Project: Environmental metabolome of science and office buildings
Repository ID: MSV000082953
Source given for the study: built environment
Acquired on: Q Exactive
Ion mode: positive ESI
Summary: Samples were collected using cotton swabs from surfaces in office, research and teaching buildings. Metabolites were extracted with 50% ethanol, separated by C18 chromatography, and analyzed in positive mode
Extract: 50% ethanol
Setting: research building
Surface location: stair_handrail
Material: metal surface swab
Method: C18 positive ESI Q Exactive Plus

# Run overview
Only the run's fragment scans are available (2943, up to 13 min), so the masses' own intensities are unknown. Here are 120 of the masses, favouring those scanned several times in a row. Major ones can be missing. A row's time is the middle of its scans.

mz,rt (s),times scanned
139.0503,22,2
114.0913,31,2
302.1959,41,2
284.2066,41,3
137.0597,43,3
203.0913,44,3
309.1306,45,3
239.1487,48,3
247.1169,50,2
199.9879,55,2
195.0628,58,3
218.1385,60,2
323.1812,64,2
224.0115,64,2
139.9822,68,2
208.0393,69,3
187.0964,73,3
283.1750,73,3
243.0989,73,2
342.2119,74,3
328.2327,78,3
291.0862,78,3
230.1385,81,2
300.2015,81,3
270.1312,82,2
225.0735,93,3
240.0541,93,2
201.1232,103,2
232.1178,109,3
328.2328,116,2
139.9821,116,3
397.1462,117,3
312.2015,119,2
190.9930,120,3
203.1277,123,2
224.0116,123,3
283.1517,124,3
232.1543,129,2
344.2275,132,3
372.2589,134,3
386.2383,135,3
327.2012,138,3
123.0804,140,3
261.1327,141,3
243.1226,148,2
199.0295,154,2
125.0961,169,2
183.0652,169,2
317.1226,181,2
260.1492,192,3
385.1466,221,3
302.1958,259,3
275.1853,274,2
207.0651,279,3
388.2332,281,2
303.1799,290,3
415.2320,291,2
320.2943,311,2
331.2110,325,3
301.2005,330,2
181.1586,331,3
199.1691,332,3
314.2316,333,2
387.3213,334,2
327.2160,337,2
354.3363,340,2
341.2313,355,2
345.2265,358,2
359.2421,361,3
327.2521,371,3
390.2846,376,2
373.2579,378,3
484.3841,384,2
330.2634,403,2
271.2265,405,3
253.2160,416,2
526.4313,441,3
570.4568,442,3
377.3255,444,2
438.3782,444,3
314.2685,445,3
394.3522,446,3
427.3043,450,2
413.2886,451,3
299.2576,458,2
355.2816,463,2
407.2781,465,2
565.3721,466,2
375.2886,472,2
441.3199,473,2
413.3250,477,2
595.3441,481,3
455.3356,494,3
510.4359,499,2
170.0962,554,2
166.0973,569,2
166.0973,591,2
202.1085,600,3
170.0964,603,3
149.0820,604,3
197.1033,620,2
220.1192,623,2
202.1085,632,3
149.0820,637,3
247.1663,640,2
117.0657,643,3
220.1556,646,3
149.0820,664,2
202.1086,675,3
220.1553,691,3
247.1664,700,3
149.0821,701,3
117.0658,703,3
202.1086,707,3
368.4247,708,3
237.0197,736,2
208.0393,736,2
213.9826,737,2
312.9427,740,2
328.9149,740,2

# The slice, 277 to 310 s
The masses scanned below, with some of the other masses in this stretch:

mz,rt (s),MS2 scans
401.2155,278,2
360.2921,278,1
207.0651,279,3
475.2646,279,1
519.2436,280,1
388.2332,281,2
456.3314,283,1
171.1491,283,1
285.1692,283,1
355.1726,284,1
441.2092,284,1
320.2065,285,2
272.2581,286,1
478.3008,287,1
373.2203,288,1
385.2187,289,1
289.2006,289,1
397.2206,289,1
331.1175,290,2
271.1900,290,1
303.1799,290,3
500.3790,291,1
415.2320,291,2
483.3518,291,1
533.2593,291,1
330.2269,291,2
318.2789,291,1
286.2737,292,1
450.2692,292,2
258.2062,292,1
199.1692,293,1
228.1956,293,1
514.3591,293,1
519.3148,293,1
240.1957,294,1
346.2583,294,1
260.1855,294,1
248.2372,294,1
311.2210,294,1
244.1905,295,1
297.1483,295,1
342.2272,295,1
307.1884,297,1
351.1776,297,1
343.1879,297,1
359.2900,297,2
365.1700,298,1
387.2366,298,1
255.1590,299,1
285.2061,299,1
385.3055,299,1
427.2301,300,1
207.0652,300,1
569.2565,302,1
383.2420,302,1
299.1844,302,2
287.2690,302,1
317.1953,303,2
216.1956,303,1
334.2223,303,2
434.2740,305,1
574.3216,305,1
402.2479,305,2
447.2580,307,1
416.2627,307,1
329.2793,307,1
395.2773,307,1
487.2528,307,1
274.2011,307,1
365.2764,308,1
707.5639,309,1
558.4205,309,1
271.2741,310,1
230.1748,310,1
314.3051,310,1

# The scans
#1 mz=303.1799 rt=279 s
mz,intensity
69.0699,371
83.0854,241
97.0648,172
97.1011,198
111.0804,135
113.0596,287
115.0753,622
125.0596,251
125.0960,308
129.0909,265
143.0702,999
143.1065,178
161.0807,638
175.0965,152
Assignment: C15H27O6+; most likely C15H26O6 as [M+H]+. No structure assigned. Estimated probability 0.90.
Peaks:
- m/z 175.0965 C8H15O4+ loss of C7H12O2
- m/z 161.0807 C7H13O4+ loss of C8H14O2
- m/z 143.1065 C8H15O2+ loss of C7H12O4
- m/z 143.0702 C7H11O3+ loss of C8H16O3
- m/z 129.0909 C7H13O2+ loss of C8H14O4
- m/z 125.0960 C8H13O+ loss of C7H14O5
- m/z 125.0596 C7H9O2+ loss of C8H18O4
- m/z 115.0753 C6H11O2+ loss of C9H16O4
- m/z 113.0596 C6H9O2+ loss of C9H18O4
- m/z 111.0804 C7H11O+ loss of C8H16O5
- m/z 97.1011 C7H13+
- m/z 97.0648 C6H9O+
- m/z 83.0854 C6H11+
- m/z 69.0699 C5H9+

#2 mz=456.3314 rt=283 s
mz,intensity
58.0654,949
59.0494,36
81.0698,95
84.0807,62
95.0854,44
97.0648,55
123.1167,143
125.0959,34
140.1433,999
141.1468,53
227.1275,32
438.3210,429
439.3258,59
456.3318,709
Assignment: C25H46NO6+; most likely C25H45NO6 as [M+H]+. No structure assigned. Estimated probability 0.71.
Peaks:
- m/z 456.3318 C25H46NO6+ precursor
- m/z 438.3210 C25H44NO5+ loss of H2O
- m/z 140.1433 C9H18N+
- m/z 123.1167 C9H15+
- m/z 97.0648 C6H9O+
- m/z 95.0854 C7H11+
- m/z 84.0807 C5H10N+
- m/z 81.0698 C6H9+
- m/z 58.0654 C3H8N+

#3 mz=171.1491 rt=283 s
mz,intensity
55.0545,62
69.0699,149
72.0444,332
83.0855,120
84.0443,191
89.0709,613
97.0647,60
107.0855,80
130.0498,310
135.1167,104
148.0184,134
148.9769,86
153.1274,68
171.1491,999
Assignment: C9H19N2O+; most likely C9H18N2O as [M+H]+. No structure assigned. Estimated probability 0.90.
Peaks:
- m/z 171.1491 C9H19N2O+ precursor
- m/z 107.0855 C8H11+
- m/z 97.0647 C6H9O+ loss of C3H10N2
- m/z 89.0709 C3H9N2O+ loss of C6H10
- m/z 84.0443 C4H6NO+ loss of C5H13N
- m/z 83.0855 C6H11+ loss of C3H8N2O
- m/z 72.0444 C3H6NO+ loss of C6H13N
- m/z 69.0699 C5H9+ loss of C4H10N2O
- m/z 55.0545 C4H7+ loss of C5H12N2O
Possible structures for C9H18N2O [M+H]+ (probability):
- 0.14 3-Cyclohexyl-1,1-dimethylurea, CN(C)C(=O)NC1CCCCC1
- 0.86 not listed

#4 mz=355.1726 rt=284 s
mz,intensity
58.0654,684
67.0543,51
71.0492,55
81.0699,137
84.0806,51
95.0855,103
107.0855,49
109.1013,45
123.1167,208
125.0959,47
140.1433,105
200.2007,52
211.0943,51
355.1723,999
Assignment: Best ion formula, uncertain: C16H28NaO7+.

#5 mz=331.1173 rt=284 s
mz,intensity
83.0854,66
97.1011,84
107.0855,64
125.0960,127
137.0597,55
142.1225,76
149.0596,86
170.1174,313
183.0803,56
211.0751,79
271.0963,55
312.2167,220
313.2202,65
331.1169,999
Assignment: C18H19O6+; most likely C18H18O6 as [M+H]+. No structure assigned. Estimated probability 0.76.
Peaks:
- m/z 331.1169 C18H19O6+ precursor
- m/z 271.0963 C16H15O4+ loss of C2H4O2
- m/z 211.0751 C14H11O2+ loss of C4H8O4
- m/z 183.0803 C13H11O+ loss of C5H8O5
- m/z 149.0596 C9H9O2+ loss of C9H10O4
- m/z 137.0597 C8H9O2+ loss of C10H10O4
- m/z 125.0960 C8H13O+
- m/z 107.0855 C8H11+
- m/z 97.1011 C7H13+
- m/z 83.0854 C6H11+
Possible structures for C18H18O6 [M+H]+ (probability):
- 0.07 COc1cc(C(C=O)=Cc2cc(OC)c(O)c(OC)c2)ccc1O (in silico)
- 0.04 COc1cc(CCc2cc(C=O)c(O)c(OC)c2)cc(C=O)c1O
- 0.03 Dehydrodiveratraldehyde, COc1cc(C=O)cc(-c2cc(C=O)cc(OC)c2OC)c1OC
- 0.86 not listed

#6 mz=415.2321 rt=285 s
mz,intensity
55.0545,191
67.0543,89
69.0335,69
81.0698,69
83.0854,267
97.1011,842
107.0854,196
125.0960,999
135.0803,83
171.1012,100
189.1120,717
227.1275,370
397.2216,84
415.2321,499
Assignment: Composition C21H35O8+; not identified further. Estimated probability 0.94.
Peaks:
- m/z 415.2321 C21H35O8+ precursor
- m/z 397.2216 C21H33O7+ loss of H2O
- m/z 227.1275 C12H19O4+ loss of C9H16O4
- m/z 189.1120 C9H17O4+
- m/z 171.1012 C9H15O3+
- m/z 135.0803 C9H11O+
- m/z 125.0960 C8H13O+
- m/z 107.0854 C8H11+
- m/z 97.1011 C7H13+
- m/z 83.0854 C6H11+
- m/z 81.0698 C6H9+
- m/z 69.0335 C4H5O+
- m/z 67.0543 C5H7+
- m/z 55.0545 C4H7+

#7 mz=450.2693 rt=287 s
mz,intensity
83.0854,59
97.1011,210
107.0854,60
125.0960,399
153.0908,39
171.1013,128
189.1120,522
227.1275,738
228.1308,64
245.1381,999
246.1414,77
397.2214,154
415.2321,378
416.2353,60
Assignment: Best ion formula, uncertain: C21H40NO9+.
Peaks:
- m/z 415.2321 C21H35O8+ loss of H2O + NH3
- m/z 397.2214 C21H33O7+ loss of 2 H2O + NH3
- m/z 245.1381 C12H21O5+
- m/z 227.1275 C12H19O4+
- m/z 189.1120 C9H17O4+
- m/z 171.1013 C9H15O3+
- m/z 125.0960 C8H13O+
- m/z 107.0854 C8H11+
- m/z 97.1011 C7H13+
- m/z 83.0854 C6H11+

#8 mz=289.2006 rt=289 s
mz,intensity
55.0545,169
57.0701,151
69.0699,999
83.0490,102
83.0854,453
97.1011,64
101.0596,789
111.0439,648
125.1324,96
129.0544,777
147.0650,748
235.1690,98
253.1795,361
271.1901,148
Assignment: C15H29O5+; most likely C15H28O5 as [M+H]+. No structure assigned. Estimated probability 0.99.
Peaks:
- m/z 271.1901 C15H27O4+ loss of H2O
- m/z 253.1795 C15H25O3+ loss of 2 H2O
- m/z 235.1690 C15H23O2+ loss of 3 H2O
- m/z 147.0650 C6H11O4+ loss of C9H18O
- m/z 129.0544 C6H9O3+ loss of C9H20O2
- m/z 125.1324 C9H17+ loss of C6H12O5
- m/z 111.0439 C6H7O2+
- m/z 101.0596 C5H9O2+ loss of C10H20O3
- m/z 97.1011 C7H13+ loss of C8H16O5
- m/z 83.0854 C6H11+
- m/z 83.0490 C5H7O+
- m/z 69.0699 C5H9+
- m/z 57.0701 C4H9+
- m/z 55.0545 C4H7+
Possible structures for C15H28O5 [M+H]+ (probability):
- 0.25 6-(9-hydroxynonoxy)-6-oxohexanoic acid, O=C(O)CCCCC(=O)OCCCCCCCCCO
- 0.75 not listed

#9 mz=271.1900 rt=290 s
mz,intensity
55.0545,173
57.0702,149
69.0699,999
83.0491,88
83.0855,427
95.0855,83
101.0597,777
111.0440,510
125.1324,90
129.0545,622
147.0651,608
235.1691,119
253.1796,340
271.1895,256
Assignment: Comes out with scan 8, and the two masses fit one molecule, C15H28O5, as [M+H]+ there and [M+H-H2O]+ here. So this ion is probably C15H27O4+.
Peaks:
- m/z 271.1895 C15H27O4+ precursor
- m/z 253.1796 C15H25O3+ loss of H2O
- m/z 235.1691 C15H23O2+ loss of 2 H2O
- m/z 147.0651 C6H11O4+ loss of C9H16
- m/z 129.0545 C6H9O3+ loss of C9H18O
- m/z 125.1324 C9H17+ loss of C6H10O4
- m/z 111.0440 C6H7O2+ loss of C9H20O2
- m/z 101.0597 C5H9O2+ loss of C10H18O2
- m/z 95.0855 C7H11+ loss of C8H16O4
- m/z 83.0855 C6H11+ loss of C9H16O4
- m/z 83.0491 C5H7O+ loss of C10H20O3
- m/z 69.0699 C5H9+
- m/z 57.0702 C4H9+
- m/z 55.0545 C4H7+
Possible structures for C15H26O4 [M+H]+ (probability):
- 0.23 6-[(Z)-non-3-enoxy]-6-oxohexanoic acid, CCCCCC=CCCOC(=O)CCCCC(=O)O
- 0.07 1,8-dioxacycloheptadecane-2,7-dione, O=C1CCCCC(=O)OCCCCCCCCCO1
- 0.70 not listed

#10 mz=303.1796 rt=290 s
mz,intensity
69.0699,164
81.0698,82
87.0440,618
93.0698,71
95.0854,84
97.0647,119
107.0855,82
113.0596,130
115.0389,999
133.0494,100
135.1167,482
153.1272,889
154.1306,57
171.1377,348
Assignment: C15H27O6+; most likely C15H26O6 as [M+H]+. No structure assigned. Estimated probability 0.80.
Peaks:
- m/z 171.1377 C10H19O2+ loss of C5H8O4
- m/z 153.1272 C10H17O+ loss of C5H10O5
- m/z 135.1167 C10H15+ loss of C5H12O6
- m/z 133.0494 C5H9O4+ loss of C10H18O2
- m/z 115.0389 C5H7O3+ loss of C10H20O3
- m/z 113.0596 C6H9O2+ loss of C9H18O4
- m/z 107.0855 C8H11+ loss of C7H16O6
- m/z 97.0647 C6H9O+
- m/z 95.0854 C7H11+
- m/z 93.0698 C7H9+
- m/z 87.0440 C4H7O2+
- m/z 81.0698 C6H9+
- m/z 69.0699 C5H9+

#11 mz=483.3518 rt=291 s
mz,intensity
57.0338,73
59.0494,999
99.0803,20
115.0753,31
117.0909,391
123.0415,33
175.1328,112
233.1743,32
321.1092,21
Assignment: Level 2: PPG (8) | C24H50O9 | [M+H]+ | CC(O)COC(C)COC(C)COC(C)COC(C)COC(C)COC(C)COC(C)CO. (Organic oxygen compounds / Organooxygen compounds).
Peaks:
- m/z 233.1743 C12H25O4+
- m/z 175.1328 C9H19O3+
- m/z 117.0909 C6H13O2+
- m/z 115.0753 C6H11O2+
- m/z 99.0803 C6H11O+
- m/z 59.0494 C3H7O+
- m/z 57.0338 C3H5O+

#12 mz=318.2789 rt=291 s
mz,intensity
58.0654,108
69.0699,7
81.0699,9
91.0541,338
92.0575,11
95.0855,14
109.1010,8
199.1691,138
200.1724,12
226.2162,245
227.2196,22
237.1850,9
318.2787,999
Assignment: C21H36NO+; most likely C21H36NO as [M]+. No structure assigned. Estimated probability 0.92. Class: Benzene and substituted derivatives.
Peaks:
- m/z 318.2787 C21H36NO+ precursor
- m/z 226.2162 C14H28NO+ loss of C7H8
- m/z 95.0855 C7H11+
- m/z 91.0541 C7H7+
- m/z 58.0654 C3H8N+
Possible structures for C21H36NO [M]+ (probability):
- 0.23 CC(=O)CCCCCCCCCC[N+](C)(C)Cc1ccccc1 (in silico)
- 0.77 not listed

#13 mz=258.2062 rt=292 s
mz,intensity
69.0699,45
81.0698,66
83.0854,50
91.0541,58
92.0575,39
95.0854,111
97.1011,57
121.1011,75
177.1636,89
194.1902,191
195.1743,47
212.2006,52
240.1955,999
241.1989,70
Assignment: C14H28NO3+; most likely C14H27NO3 as [M+H]+. No structure assigned. Estimated probability 0.98. Class: Fatty Acyls.
Peaks:
- m/z 240.1955 C14H26NO2+ loss of H2O
- m/z 212.2006 C13H26NO+ loss of CH2O2
- m/z 195.1743 C13H23O+ loss of CH5NO2
- m/z 194.1902 C13H24N+ loss of CH2O2 + H2O
- m/z 177.1636 C13H21+
- m/z 121.1011 C9H13+
- m/z 97.1011 C7H13+ loss of C7H15NO3
- m/z 95.0854 C7H11+ loss of C7H17NO3
- m/z 91.0541 C7H7+
- m/z 83.0854 C6H11+ loss of C8H17NO3
- m/z 81.0698 C6H9+ loss of C8H19NO3
- m/z 69.0699 C5H9+ loss of C9H19NO3
Possible structures for C14H27NO3 [M+H]+ (probability):
- 0.16 14-amino-14-oxotetradecanoic acid, NC(=O)CCCCCCCCCCCCC(=O)O (in silico)
- 0.84 not listed

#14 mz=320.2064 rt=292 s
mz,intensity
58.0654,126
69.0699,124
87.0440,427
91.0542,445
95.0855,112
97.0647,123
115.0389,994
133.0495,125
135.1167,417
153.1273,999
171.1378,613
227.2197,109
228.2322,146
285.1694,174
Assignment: Composition C15H30NO6+; not identified further. Estimated probability 1.00.
Peaks:
- m/z 285.1694 C15H25O5+ loss of H2O + NH3
- m/z 171.1378 C10H19O2+ loss of C5H11NO4
- m/z 153.1273 C10H17O+ loss of C5H13NO5
- m/z 135.1167 C10H15+
- m/z 133.0495 C5H9O4+ loss of C10H21NO2
- m/z 115.0389 C5H7O3+
- m/z 97.0647 C6H9O+
- m/z 95.0855 C7H11+
- m/z 91.0542 C7H7+
- m/z 87.0440 C4H7O2+
- m/z 69.0699 C5H9+

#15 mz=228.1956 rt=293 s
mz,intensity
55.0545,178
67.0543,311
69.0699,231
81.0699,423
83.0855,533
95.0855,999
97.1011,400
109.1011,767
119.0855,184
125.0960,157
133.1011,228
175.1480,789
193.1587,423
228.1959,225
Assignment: Composition C13H26NO2+; not identified further. Estimated probability 1.00. Class: Fatty Acyls.
Peaks:
- m/z 228.1959 C13H26NO2+ precursor
- m/z 193.1587 C13H21O+ loss of H2O + NH3
- m/z 175.1480 C13H19+ loss of 2 H2O + NH3
- m/z 133.1011 C10H13+
- m/z 125.0960 C8H13O+ loss of C5H13NO
- m/z 119.0855 C9H11+
- m/z 109.1011 C8H13+ loss of C5H13NO2
- m/z 97.1011 C7H13+ loss of C6H13NO2
- m/z 95.0855 C7H11+ loss of C6H15NO2
- m/z 83.0855 C6H11+ loss of C7H15NO2
- m/z 81.0699 C6H9+ loss of C7H17NO2
- m/z 69.0699 C5H9+ loss of C8H17NO2
- m/z 67.0543 C5H7+ loss of C8H19NO2
- m/z 55.0545 C4H7+ loss of C9H19NO2

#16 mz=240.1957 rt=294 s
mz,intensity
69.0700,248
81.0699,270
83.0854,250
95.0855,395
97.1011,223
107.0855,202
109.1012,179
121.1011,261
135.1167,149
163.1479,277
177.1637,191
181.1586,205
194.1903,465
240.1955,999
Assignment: Comes out with scan 13, and together they fit one molecule, C14H27NO3, as [M+H]+ there and [M+H-H2O]+ here. The ion is then C14H26NO2+.
Peaks:
- m/z 240.1955 C14H26NO2+ precursor
- m/z 194.1903 C13H24N+ loss of CH2O2
- m/z 181.1586 C12H21O+ loss of C2H5NO
- m/z 177.1637 C13H21+ loss of CH5NO2
- m/z 163.1479 C12H19+ loss of C2H7NO2
- m/z 135.1167 C10H15+ loss of C4H11NO2
- m/z 121.1011 C9H13+ loss of C5H13NO2
- m/z 109.1012 C8H13+ loss of C6H13NO2
- m/z 107.0855 C8H11+ loss of C6H15NO2
- m/z 97.1011 C7H13+ loss of C7H13NO2
- m/z 95.0855 C7H11+ loss of C7H15NO2
- m/z 83.0854 C6H11+ loss of C8H15NO2
- m/z 81.0699 C6H9+ loss of C8H17NO2
- m/z 69.0700 C5H9+ loss of C9H17NO2

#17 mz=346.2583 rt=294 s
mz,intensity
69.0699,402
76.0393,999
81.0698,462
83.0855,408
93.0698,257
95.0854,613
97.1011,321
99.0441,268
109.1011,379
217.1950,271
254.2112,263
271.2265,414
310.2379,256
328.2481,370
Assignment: C18H36NO5+; most likely C18H35NO5 as [M+H]+. No structure assigned. Estimated probability 0.93. Class: Carboxylic acids and derivatives.
Peaks:
- m/z 328.2481 C18H34NO4+ loss of H2O
- m/z 310.2379 C18H32NO3+ loss of 2 H2O
- m/z 271.2265 C16H31O3+ loss of C2H5NO2
- m/z 254.2112 C15H28NO2+ loss of C3H8O3
- m/z 217.1950 C16H25+
- m/z 109.1011 C8H13+
- m/z 99.0441 C5H7O2+
- m/z 97.1011 C7H13+
- m/z 95.0854 C7H11+
- m/z 93.0698 C7H9+
- m/z 83.0855 C6H11+
- m/z 81.0698 C6H9+
- m/z 76.0393 C2H6NO2+
- m/z 69.0699 C5H9+

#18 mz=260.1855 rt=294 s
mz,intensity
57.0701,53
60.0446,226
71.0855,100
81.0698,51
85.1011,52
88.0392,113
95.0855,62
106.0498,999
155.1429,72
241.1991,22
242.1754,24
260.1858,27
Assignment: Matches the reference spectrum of Ser-C10:0. Formula C13H25NO4, ion [M+H]+, structure CCCCCCCCCC(=O)NC(CO)C(=O)O. A positional isomer or stereoisomer could give the same spectrum.
Peaks:
- m/z 260.1858 C13H26NO4+ precursor
- m/z 242.1754 C13H24NO3+ loss of H2O
- m/z 155.1429 C10H19O+ (*C(=O)CCCCCCCCC)
- m/z 106.0498 C3H8NO3+ loss of C10H18O
- m/z 95.0855 C7H11+ loss of C6H15NO4
- m/z 88.0392 C3H6NO2+ loss of C10H20O2
- m/z 85.1011 C6H13+ (*CCCCCC)
- m/z 81.0698 C6H9+ loss of C7H17NO4
- m/z 71.0855 C5H11+ (*CCCCC)
- m/z 60.0446 C2H6NO+
- m/z 57.0701 C4H9+ (*CCCC)

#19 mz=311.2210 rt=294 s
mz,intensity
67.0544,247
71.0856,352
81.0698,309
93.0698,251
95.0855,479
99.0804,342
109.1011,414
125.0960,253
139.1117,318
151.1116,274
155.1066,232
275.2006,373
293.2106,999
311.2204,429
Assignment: Level 3: related to the [M+H-H2O]+ ion of 8-hydroxy-8-(3-octyloxiran-2-yl)octanoic acid, CCCCCCCCC1OC1C(O)CCCCCCC(=O)O, with +O -H2 (+13.9793 Da). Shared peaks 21, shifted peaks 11. That gives C18H31O4+. Probably CH2 oxidized to a carbonyl; the site is not known. Treat the relationship as a lead only.
Peaks:
- m/z 311.2204 C18H31O4+ precursor
- m/z 293.2106 C18H29O3+ loss of H2O
- m/z 275.2006 C18H27O2+ loss of 2 H2O
- m/z 155.1066 C9H15O2+ loss of C9H16O2
- m/z 151.1116 C10H15O+ loss of C8H16O3
- m/z 125.0960 C8H13O+ loss of C10H18O3
- m/z 109.1011 C8H13+
- m/z 99.0804 C6H11O+
- m/z 95.0855 C7H11+
- m/z 93.0698 C7H9+
- m/z 81.0698 C6H9+
- m/z 71.0856 C5H11+
- m/z 67.0544 C5H7+

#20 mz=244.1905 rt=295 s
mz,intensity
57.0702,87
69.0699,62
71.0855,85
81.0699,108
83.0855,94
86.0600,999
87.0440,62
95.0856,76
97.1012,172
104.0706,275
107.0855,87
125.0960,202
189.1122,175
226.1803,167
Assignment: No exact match. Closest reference: 3-hydroxytetradecanoyl GABA, CCCCCCCCCCCC(O)CC(=O)NCCCC(=O)O ([M+H-H2O]+ 312.2533), shifted by -68.0626 (-C5H8). 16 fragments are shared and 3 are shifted. That gives C13H26NO3+. The formula is firmer than the structure.
Peaks:
- m/z 226.1803 C13H24NO2+ loss of H2O
- m/z 107.0855 C8H11+
- m/z 104.0706 C4H10NO2+ loss of C9H16O
- m/z 97.1012 C7H13+ loss of C6H13NO3
- m/z 95.0856 C7H11+ loss of C6H15NO3
- m/z 87.0440 C4H7O2+ loss of C9H19NO
- m/z 86.0600 C4H8NO+ loss of C9H18O2
- m/z 83.0855 C6H11+ loss of C7H15NO3
- m/z 81.0699 C6H9+ loss of C7H17NO3
- m/z 69.0699 C5H9+ loss of C8H17NO3
- m/z 57.0702 C4H9+ loss of C9H17NO3

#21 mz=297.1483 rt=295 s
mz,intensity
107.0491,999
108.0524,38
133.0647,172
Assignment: Composition C19H21O3+; not identified further. Estimated probability 1.00.
Peaks:
- m/z 133.0647 C9H9O+ loss of C10H12O2
- m/z 107.0491 C7H7O+ loss of C12H14O2

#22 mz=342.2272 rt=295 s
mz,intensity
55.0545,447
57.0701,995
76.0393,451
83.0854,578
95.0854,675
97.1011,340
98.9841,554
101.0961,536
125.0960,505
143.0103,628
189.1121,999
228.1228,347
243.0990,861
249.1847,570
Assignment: Composition C18H32NO5+; not identified further. Estimated probability 0.97.
Peaks:
- m/z 249.1847 C16H25O2+ loss of C2H7NO3
- m/z 228.1228 C11H18NO4+ loss of C7H14O
- m/z 189.1121 C9H17O4+ loss of C9H15NO
- m/z 125.0960 C8H13O+
- m/z 101.0961 C6H13O+
- m/z 97.1011 C7H13+
- m/z 95.0854 C7H11+
- m/z 83.0854 C6H11+
- m/z 76.0393 C2H6NO2+
- m/z 57.0701 C4H9+
- m/z 55.0545 C4H7+

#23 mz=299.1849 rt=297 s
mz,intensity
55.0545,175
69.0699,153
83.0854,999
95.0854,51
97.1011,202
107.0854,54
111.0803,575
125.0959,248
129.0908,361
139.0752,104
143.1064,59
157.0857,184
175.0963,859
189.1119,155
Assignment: Best ion formula, uncertain: C16H27O5+. Estimated probability 0.81.
Peaks:
- m/z 189.1119 C9H17O4+ loss of C7H10O
- m/z 175.0963 C8H15O4+ loss of C8H12O
- m/z 157.0857 C8H13O3+ loss of C8H14O2
- m/z 143.1064 C8H15O2+ loss of C8H12O3
- m/z 139.0752 C8H11O2+ loss of C8H16O3
- m/z 129.0908 C7H13O2+ loss of C9H14O3
- m/z 125.0959 C8H13O+ loss of C8H14O4
- m/z 111.0803 C7H11O+ loss of C9H16O4
- m/z 107.0854 C8H11+ loss of C8H16O5
- m/z 97.1011 C7H13+
- m/z 95.0854 C7H11+
- m/z 83.0854 C6H11+
- m/z 69.0699 C5H9+
- m/z 55.0545 C4H7+

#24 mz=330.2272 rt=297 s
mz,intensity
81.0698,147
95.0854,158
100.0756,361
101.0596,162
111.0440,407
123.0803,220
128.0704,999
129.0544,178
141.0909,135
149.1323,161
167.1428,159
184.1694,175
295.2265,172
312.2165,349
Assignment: C17H32NO5+; most likely C17H31NO5 as [M+H]+. No structure assigned. Estimated probability 0.80.
Peaks:
- m/z 312.2165 C17H30NO4+ loss of H2O
- m/z 184.1694 C11H22NO+ loss of C6H10O4
- m/z 167.1428 C11H19O+ loss of C6H13NO4
- m/z 149.1323 C11H17+ loss of C6H15NO5
- m/z 141.0909 C8H13O2+ loss of C9H19NO3
- m/z 129.0544 C6H9O3+
- m/z 128.0704 C6H10NO2+
- m/z 123.0803 C8H11O+
- m/z 111.0440 C6H7O2+
- m/z 101.0596 C5H9O2+
- m/z 100.0756 C5H10NO+
- m/z 95.0854 C7H11+
- m/z 81.0698 C6H9+

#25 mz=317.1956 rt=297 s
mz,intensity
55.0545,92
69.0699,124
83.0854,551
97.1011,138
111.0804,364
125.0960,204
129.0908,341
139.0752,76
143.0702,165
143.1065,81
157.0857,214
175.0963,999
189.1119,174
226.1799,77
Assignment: C16H29O6+; most likely C16H28O6 as [M+H]+. No structure assigned. Estimated probability 0.95.
Peaks:
- m/z 189.1119 C9H17O4+ loss of C7H12O2
- m/z 175.0963 C8H15O4+ loss of C8H14O2
- m/z 157.0857 C8H13O3+ loss of C8H16O3
- m/z 143.1065 C8H15O2+ loss of C8H14O4
- m/z 143.0702 C7H11O3+ loss of C9H18O3
- m/z 139.0752 C8H11O2+ loss of C8H18O4
- m/z 129.0908 C7H13O2+ loss of C9H16O4
- m/z 125.0960 C8H13O+ loss of C8H16O5
- m/z 111.0804 C7H11O+
- m/z 97.1011 C7H13+
- m/z 83.0854 C6H11+
- m/z 69.0699 C5H9+
- m/z 55.0545 C4H7+
Possible structures for C16H28O6 [M+H]+ (probability):
- 0.14 O=C(O)CCCCCCCOC(=O)CCCCCCC(=O)O (in silico)
- 0.04 CCC(CCCC(=O)O)COC(=O)CCCCCCC(=O)O (in silico)
- 0.82 not listed

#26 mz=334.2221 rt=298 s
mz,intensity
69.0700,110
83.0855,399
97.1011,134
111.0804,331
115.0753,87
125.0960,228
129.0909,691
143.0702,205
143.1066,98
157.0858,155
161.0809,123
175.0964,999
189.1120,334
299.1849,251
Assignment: Elutes with scan 25, and the two masses fit one molecule, C16H28O6, as [M+H]+ there and [M+NH4]+ here. The ion is then C16H32NO6+.
Peaks:
- m/z 299.1849 C16H27O5+ loss of H2O + NH3
- m/z 189.1120 C9H17O4+ loss of C7H15NO2
- m/z 175.0964 C8H15O4+ loss of C8H17NO2
- m/z 161.0809 C7H13O4+ loss of C9H19NO2
- m/z 157.0858 C8H13O3+ loss of C8H19NO3
- m/z 143.1066 C8H15O2+ loss of C8H17NO4
- m/z 143.0702 C7H11O3+ loss of C9H21NO3
- m/z 129.0909 C7H13O2+
- m/z 125.0960 C8H13O+
- m/z 115.0753 C6H11O2+
- m/z 111.0804 C7H11O+
- m/z 97.1011 C7H13+
- m/z 83.0855 C6H11+
- m/z 69.0700 C5H9+

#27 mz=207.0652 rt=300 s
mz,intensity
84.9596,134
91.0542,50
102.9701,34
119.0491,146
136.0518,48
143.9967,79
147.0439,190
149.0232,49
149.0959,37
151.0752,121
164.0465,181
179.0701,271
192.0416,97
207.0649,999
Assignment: Composition C11H11O4+; not identified further. Estimated probability 1.00.
Peaks:
- m/z 207.0649 C11H11O4+ precursor
- m/z 192.0416 C10H8O4+•
- m/z 179.0701 C10H11O3+ loss of CO
- m/z 164.0465 C9H8O3+•
- m/z 151.0752 C9H11O2+ loss of C2O2
- m/z 149.0232 C8H5O3+ loss of C3H6O
- m/z 147.0439 C9H7O2+ loss of C2H4O2
- m/z 136.0518 C8H8O2+•
- m/z 119.0491 C8H7O+ loss of C3H4O3
- m/z 91.0542 C7H7+ loss of C4H4O4

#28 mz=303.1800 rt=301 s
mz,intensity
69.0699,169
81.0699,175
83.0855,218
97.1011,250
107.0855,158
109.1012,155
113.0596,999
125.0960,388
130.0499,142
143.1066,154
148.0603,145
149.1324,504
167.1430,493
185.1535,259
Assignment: C15H27O6+; most likely C15H26O6 as [M+H]+. No structure assigned. Estimated probability 0.98. Class: Fatty Acyls.
Peaks:
- m/z 185.1535 C11H21O2+ loss of C4H6O4
- m/z 167.1430 C11H19O+ loss of C4H8O5
- m/z 149.1324 C11H17+ loss of C4H10O6
- m/z 143.1066 C8H15O2+ loss of C7H12O4
- m/z 125.0960 C8H13O+ loss of C7H14O5
- m/z 113.0596 C6H9O2+ loss of C9H18O4
- m/z 109.1012 C8H13+ loss of C7H14O6
- m/z 107.0855 C8H11+ loss of C7H16O6
- m/z 97.1011 C7H13+
- m/z 83.0855 C6H11+
- m/z 81.0699 C6H9+
- m/z 69.0699 C5H9+

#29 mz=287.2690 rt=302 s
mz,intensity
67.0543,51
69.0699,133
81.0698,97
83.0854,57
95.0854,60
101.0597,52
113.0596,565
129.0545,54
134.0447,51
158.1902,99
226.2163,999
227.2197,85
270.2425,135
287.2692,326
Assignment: C16H35N2O2+; most likely C16H34N2O2 as [M+H]+. No structure assigned. Estimated probability 0.75.
Peaks:
- m/z 287.2692 C16H35N2O2+ precursor
- m/z 270.2425 C16H32NO2+ loss of NH3
- m/z 226.2163 C14H28NO+ loss of C2H7NO
- m/z 158.1902 C10H24N+ loss of C6H11NO2
- m/z 113.0596 C6H9O2+
- m/z 101.0597 C5H9O2+ loss of C11H26N2
- m/z 95.0854 C7H11+
- m/z 83.0854 C6H11+
- m/z 81.0698 C6H9+
- m/z 69.0699 C5H9+
- m/z 67.0543 C5H7+

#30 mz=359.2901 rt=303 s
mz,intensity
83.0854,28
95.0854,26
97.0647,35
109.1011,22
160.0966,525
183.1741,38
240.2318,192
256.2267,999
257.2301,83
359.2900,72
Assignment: Formula only (level 4): C19H38N2O4, [M+H]+.
Peaks:
- m/z 359.2900 C19H39N2O4+ precursor
- m/z 256.2267 C15H30NO2+ loss of C4H9NO2
- m/z 240.2318 C15H30NO+ loss of C4H9NO3
- m/z 160.0966 C7H14NO3+ loss of C12H25NO

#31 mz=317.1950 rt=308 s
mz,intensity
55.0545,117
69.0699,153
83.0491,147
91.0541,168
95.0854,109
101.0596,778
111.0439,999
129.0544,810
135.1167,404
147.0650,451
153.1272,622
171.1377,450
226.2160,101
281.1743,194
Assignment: Composition C16H29O6+; not identified further. Estimated probability 1.00.
Peaks:
- m/z 281.1743 C16H25O4+ loss of 2 H2O
- m/z 171.1377 C10H19O2+ loss of C6H10O4
- m/z 153.1272 C10H17O+ loss of C6H12O5
- m/z 147.0650 C6H11O4+ loss of C10H18O2
- m/z 135.1167 C10H15+ loss of C6H14O6
- m/z 129.0544 C6H9O3+ loss of C10H20O3
- m/z 111.0439 C6H7O2+
- m/z 101.0596 C5H9O2+
- m/z 95.0854 C7H11+
- m/z 91.0541 C7H7+
- m/z 83.0491 C5H7O+
- m/z 69.0699 C5H9+
- m/z 55.0545 C4H7+

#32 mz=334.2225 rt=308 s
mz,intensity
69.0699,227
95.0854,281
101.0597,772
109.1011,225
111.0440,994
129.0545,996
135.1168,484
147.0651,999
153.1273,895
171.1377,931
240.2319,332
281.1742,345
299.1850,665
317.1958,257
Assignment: Elutes with scan 25, and the two masses fit one molecule, C16H28O6, as [M+H]+ there and [M+NH4]+ here. The ion is then C16H32NO6+.
Peaks:
- m/z 317.1958 C16H29O6+ loss of NH3
- m/z 299.1850 C16H27O5+ loss of H2O + NH3
- m/z 281.1742 C16H25O4+ loss of 2 H2O + NH3
- m/z 171.1377 C10H19O2+ loss of C6H13NO4
- m/z 153.1273 C10H17O+ loss of C6H15NO5
- m/z 147.0651 C6H11O4+ loss of C10H21NO2
- m/z 135.1168 C10H15+
- m/z 129.0545 C6H9O3+
- m/z 111.0440 C6H7O2+
- m/z 109.1011 C8H13+
- m/z 101.0597 C5H9O2+
- m/z 95.0854 C7H11+
- m/z 69.0699 C5H9+

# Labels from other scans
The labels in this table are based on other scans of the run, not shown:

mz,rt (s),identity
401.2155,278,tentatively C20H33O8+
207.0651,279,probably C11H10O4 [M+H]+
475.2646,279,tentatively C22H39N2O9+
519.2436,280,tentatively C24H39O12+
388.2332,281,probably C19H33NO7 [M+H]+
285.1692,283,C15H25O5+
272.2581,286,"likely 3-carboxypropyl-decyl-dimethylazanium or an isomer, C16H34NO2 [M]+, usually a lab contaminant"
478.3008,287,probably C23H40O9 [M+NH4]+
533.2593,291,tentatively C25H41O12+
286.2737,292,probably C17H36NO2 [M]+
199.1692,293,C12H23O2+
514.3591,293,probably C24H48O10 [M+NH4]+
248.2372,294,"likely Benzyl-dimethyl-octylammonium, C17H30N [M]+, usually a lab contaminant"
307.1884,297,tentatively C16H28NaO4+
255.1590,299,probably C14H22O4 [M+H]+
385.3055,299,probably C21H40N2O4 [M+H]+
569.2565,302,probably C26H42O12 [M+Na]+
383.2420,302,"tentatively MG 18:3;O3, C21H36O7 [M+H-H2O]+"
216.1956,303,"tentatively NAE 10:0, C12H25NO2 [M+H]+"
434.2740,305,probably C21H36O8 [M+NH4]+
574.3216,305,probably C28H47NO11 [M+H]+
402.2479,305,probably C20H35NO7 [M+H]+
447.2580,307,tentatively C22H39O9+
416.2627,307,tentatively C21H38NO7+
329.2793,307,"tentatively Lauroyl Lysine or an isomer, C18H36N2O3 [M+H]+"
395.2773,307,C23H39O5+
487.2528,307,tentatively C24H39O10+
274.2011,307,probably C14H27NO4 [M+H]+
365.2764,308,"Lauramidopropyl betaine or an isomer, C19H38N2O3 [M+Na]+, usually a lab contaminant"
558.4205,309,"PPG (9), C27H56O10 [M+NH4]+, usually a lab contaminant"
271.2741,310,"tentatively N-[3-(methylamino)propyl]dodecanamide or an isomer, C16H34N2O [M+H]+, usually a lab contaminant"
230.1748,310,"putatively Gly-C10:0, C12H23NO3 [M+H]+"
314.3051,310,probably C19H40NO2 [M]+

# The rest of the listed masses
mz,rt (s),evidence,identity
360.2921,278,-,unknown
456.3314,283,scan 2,probably C25H45NO6 [M+H]+
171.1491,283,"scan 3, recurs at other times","probably C9H18N2O [M+H]+ (perhaps background, or a peak's tail)"
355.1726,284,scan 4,tentatively C16H28NaO7+
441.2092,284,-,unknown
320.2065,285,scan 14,C15H30NO6+
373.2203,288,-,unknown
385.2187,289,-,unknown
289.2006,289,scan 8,probably C15H28O5 [M+H]+
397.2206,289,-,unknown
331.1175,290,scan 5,probably C18H18O6 [M+H]+
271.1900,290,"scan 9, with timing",probably [M+H-H2O]+ of the molecule that gives 289.2006 (C15H28O5)
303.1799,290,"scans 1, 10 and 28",probably C15H26O6 [M+H]+
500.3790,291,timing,"probably [M+NH4]+ of the molecule that gives 483.3518 (putatively PPG (8)), usually a lab contaminant"
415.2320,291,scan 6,C21H35O8+
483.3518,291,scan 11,"putatively PPG (8), C24H50O9 [M+H]+, usually a lab contaminant"
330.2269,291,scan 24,probably C17H31NO5 [M+H]+
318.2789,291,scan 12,probably C21H36NO [M]+
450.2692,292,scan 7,tentatively C21H40NO9+
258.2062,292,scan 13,probably C14H27NO3 [M+H]+
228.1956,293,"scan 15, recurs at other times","C13H26NO2+ (perhaps background, or a peak's tail)"
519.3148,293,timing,probably [M+Na]+ of the molecule that gives 514.3591 (C24H48O10)
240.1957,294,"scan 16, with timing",probably [M+H-H2O]+ of the molecule that gives 258.2062 (C14H27NO3)
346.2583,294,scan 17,probably C18H35NO5 [M+H]+
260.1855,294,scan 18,"putatively Ser-C10:0, C13H25NO4 [M+H]+"
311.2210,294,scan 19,C18H31O4+
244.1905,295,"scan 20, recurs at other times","C13H26NO3+ (perhaps background, or a peak's tail)"
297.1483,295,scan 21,C19H21O3+
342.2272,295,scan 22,C18H32NO5+
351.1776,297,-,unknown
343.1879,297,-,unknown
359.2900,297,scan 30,probably C19H38N2O4 [M+H]+
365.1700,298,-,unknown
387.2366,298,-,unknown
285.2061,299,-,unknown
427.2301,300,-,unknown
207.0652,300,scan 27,C11H11O4+
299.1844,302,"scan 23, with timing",probably [M+H-H2O]+ of the molecule that gives 317.1953 (C16H28O6)
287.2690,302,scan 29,probably C16H34N2O2 [M+H]+
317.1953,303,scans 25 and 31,probably C16H28O6 [M+H]+
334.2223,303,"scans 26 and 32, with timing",probably [M+NH4]+ of the molecule that gives 317.1953 (C16H28O6)
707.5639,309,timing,"probably [2M+Na]+ of the molecule that gives 365.2764 (Lauramidopropyl betaine or an isomer), usually a lab contaminant"

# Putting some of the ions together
- At 289 s, 2 masses probably come from one molecule, C15H28O5: 289.2006 [M+H]+ and 271.1900 [M+H-H2O]+.
- At 291 s, 2 masses probably come from one molecule, putatively PPG (8) (C24H50O9), usually a lab contaminant: 483.3518 [M+H]+ and 500.3790 [M+NH4]+.
- At 292 s, 2 masses probably come from one molecule, C14H27NO3: 258.2062 [M+H]+ and 240.1957 [M+H-H2O]+.
- At 293 s, 2 masses probably come from one molecule, C24H48O10: 514.3591 [M+NH4]+ and 519.3148 [M+Na]+.
- At 303 s, 3 masses probably come from one molecule, C16H28O6: 317.1953 [M+H]+, 334.2223 [M+NH4]+ and 299.1844 [M+H-H2O]+.
- At 308 s, 2 masses probably come from one molecule, Lauramidopropyl betaine or an isomer (C19H38N2O3), usually a lab contaminant: 365.2764 [M+Na]+ and 707.5639 [2M+Na]+.